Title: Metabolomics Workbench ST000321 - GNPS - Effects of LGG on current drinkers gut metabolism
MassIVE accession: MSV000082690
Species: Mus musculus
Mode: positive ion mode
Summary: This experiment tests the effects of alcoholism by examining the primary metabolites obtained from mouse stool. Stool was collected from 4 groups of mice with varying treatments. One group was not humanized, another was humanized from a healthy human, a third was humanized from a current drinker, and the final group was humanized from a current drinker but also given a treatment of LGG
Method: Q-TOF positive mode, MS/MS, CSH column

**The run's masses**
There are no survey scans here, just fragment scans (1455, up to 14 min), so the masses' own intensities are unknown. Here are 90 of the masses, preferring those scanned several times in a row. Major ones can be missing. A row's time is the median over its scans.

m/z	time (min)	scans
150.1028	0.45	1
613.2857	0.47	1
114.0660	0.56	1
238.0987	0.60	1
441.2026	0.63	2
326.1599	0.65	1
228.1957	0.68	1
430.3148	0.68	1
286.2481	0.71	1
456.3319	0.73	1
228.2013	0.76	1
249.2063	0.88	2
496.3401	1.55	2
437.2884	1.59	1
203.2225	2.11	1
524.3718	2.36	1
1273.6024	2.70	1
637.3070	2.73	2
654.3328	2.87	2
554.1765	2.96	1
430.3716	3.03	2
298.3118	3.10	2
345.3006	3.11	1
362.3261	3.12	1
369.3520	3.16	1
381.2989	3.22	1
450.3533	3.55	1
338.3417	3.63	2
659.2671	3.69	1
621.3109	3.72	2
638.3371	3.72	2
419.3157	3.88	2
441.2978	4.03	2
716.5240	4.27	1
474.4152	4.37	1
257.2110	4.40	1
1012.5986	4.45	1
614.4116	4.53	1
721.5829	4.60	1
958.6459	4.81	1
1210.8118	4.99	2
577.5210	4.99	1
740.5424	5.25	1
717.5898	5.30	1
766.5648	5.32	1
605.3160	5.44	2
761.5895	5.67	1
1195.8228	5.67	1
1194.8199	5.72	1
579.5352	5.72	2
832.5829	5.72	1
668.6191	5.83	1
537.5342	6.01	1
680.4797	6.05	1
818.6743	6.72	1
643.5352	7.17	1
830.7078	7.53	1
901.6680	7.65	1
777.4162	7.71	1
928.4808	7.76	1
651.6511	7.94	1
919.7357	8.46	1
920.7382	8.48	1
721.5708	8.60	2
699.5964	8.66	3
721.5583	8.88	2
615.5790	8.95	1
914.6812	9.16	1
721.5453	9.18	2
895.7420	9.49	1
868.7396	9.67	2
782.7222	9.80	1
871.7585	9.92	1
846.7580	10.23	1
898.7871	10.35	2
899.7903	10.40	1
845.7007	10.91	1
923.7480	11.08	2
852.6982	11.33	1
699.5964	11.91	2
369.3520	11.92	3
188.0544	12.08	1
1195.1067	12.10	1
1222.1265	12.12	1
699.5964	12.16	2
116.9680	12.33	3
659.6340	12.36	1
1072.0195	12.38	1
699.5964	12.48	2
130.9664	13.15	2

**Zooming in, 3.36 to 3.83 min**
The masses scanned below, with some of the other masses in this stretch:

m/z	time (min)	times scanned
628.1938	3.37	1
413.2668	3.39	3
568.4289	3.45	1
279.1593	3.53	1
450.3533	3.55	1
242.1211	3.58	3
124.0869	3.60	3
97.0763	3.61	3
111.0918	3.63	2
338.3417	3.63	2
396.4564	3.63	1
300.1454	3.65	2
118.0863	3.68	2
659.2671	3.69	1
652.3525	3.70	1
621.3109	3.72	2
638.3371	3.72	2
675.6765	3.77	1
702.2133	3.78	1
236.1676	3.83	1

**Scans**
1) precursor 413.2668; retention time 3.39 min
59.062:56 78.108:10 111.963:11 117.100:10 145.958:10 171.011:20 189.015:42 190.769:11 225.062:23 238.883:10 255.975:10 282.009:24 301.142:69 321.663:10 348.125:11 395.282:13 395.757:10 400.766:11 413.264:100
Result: Tentative composition C24H38NaO4+.

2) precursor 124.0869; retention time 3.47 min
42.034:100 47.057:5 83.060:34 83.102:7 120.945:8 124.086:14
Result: Tentative composition C6H10N3+.
Assigned peaks:
- 42.034: C2H4N+ (C4H6N2 lost)
- 83.060: C4H7N2+ (C2H3N lost)
- 124.086: C6H10N3+ precursor

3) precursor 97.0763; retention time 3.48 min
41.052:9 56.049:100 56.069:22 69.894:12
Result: Tentative composition C5H9N2+.
Assigned peaks:
- 56.049: C3H6N+ (C2H3N lost)

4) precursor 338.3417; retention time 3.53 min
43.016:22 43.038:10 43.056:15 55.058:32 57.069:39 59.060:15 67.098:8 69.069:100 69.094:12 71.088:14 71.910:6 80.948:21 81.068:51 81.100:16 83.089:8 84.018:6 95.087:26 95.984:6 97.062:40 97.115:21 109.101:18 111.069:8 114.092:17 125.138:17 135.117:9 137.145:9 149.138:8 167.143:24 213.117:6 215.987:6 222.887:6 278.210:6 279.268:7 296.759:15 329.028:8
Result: Tentative composition C22H44NO+. Some main peaks are unassigned, so the spectrum may be mixed.

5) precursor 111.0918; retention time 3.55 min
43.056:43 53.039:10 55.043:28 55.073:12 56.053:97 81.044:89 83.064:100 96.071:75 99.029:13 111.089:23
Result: Ion formula C6H11N2+; adduct and structure open. Some main peaks are unassigned, so the spectrum may be mixed.

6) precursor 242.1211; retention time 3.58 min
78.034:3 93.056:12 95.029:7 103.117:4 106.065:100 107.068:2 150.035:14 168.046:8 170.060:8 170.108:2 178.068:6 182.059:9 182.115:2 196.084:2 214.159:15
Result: Tentative composition C12H20NO2S+. This spectrum alone may not be enough to confirm it.
Assigned peaks:
- 93.056: C6H7N+•
- 106.065: C7H8N+
- 178.068: C10H12NS+

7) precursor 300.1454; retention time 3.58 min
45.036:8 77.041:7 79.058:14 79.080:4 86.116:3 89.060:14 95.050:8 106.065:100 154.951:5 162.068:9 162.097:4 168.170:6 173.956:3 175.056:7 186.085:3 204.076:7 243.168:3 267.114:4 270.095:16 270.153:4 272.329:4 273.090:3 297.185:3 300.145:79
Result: Fragments with one fitting formula: 106.065 C7H8N+, 89.060 C4H9O2+.

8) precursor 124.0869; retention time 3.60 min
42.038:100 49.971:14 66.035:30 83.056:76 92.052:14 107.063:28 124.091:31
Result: Ion formula C6H10N3+; adduct and structure open. This scan alone may not settle the call. Some main peaks are unassigned, so the spectrum may be mixed.

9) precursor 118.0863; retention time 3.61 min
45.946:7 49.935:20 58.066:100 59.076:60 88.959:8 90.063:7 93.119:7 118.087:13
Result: Tentative composition C5H12NO2+.

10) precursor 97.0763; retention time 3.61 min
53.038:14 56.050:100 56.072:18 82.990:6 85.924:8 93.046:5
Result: Ion formula C5H9N2+; adduct and structure open. This scan alone may not settle the call.
Assigned peaks:
- 53.038: C4H5+ (CH4N2 lost)
- 56.050: C3H6N+ (C2H3N lost)

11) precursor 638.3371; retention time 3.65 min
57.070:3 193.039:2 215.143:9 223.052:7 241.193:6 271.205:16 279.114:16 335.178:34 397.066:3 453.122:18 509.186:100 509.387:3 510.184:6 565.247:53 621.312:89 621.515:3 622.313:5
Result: Tentative composition C33H54NO7P2+.

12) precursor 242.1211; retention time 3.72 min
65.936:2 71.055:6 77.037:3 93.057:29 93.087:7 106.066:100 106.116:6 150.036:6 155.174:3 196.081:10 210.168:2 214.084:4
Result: Tentative composition C12H20NO2S+. This spectrum alone may not be enough to confirm it.

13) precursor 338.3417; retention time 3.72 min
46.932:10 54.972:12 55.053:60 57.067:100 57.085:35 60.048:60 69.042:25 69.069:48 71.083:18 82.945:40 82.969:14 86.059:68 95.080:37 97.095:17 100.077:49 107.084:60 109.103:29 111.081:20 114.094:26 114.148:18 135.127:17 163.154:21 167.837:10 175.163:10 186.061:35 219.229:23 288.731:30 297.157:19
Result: Ion formula C22H44NO+; adduct and structure open. This scan alone may not settle the call. Some main peaks are unassigned, so the spectrum may be mixed.

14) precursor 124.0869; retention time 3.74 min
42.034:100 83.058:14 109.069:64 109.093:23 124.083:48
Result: Tentative composition C6H10N3+.

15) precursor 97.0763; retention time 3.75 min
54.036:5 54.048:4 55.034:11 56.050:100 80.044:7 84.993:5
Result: Ion formula C5H9N2+; adduct and structure open. This scan alone may not settle the call.
Assigned peaks:
- 56.050: C3H6N+ (C2H3N lost)

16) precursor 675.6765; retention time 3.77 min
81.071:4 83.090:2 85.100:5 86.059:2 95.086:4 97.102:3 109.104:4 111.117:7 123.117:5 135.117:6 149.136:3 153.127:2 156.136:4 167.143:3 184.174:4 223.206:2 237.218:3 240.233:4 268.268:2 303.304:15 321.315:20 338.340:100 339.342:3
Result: Tentative composition C44H87N2O2+. This scan alone may not settle the call.
Assigned peaks:
- 85.100: C6H13+
- 95.086: C7H11+
- 111.117: C8H15+
- 123.117: C9H15+
- 135.117: C10H15+
- 303.304: C22H39+
- 338.340: C22H44NO+

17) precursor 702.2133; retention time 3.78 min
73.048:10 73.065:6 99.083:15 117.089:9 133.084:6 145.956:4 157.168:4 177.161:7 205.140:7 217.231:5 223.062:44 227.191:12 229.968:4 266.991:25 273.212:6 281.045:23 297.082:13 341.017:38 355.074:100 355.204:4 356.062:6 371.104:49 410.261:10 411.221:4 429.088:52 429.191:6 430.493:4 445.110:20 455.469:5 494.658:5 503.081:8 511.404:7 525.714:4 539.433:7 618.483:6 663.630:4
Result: Likely siloxane background ion. This scan alone may not settle the call.

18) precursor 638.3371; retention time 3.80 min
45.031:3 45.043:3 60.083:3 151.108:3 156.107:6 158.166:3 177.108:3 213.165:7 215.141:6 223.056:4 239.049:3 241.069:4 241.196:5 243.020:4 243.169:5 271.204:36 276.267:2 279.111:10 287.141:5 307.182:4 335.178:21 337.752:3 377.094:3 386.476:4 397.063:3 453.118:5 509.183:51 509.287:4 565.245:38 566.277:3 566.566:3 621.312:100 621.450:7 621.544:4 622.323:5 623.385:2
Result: Tentative composition C33H54NO7P2+.
Assigned peaks:
- 271.204: C19H27O+
- 279.111: C8H25O6P2+
- 335.178: C26H23+
- 509.183: C25H35O7P2+
- 565.245: C29H43O7P2+ (C4H11N lost)
Structure candidates for C33H50O7P2 [M+NH4]+, most likely first:
- CC(C)(C)c1ccc(OP2OCC3(CO2)COP(=O)(Oc2ccc(C(C)(C)C)cc2C(C)(C)C)OC3)c(C(C)(C)C)c1 0.39
- something else 0.61

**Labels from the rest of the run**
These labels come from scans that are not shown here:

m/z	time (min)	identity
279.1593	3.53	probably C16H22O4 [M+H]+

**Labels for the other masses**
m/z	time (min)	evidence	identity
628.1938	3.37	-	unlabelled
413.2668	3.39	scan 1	tentatively C24H38NaO4+
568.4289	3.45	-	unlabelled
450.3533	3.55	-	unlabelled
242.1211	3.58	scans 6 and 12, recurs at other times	tentatively C12H20NO2S+ (perhaps background, or a peak's tail)
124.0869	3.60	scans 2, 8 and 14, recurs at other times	tentatively C6H10N3+ (perhaps background, or a peak's tail)
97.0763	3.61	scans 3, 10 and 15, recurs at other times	tentatively C5H9N2+ (perhaps background, or a peak's tail)
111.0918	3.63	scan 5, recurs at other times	probably C6H11N2+ (the spectrum may be mixed) (perhaps background, or a peak's tail)
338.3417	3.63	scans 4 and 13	tentatively C22H44NO+ (the spectrum may be mixed)
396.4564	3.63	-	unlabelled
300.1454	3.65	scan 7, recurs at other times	unlabelled (perhaps background, or a peak's tail)
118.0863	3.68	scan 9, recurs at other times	tentatively C5H12NO2+ (perhaps background, or a peak's tail)
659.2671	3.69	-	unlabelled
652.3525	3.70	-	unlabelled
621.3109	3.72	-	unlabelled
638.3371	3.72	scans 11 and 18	tentatively C33H54NO7P2+
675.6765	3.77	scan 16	tentatively C44H87N2O2+
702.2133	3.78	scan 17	probably a siloxane background ion
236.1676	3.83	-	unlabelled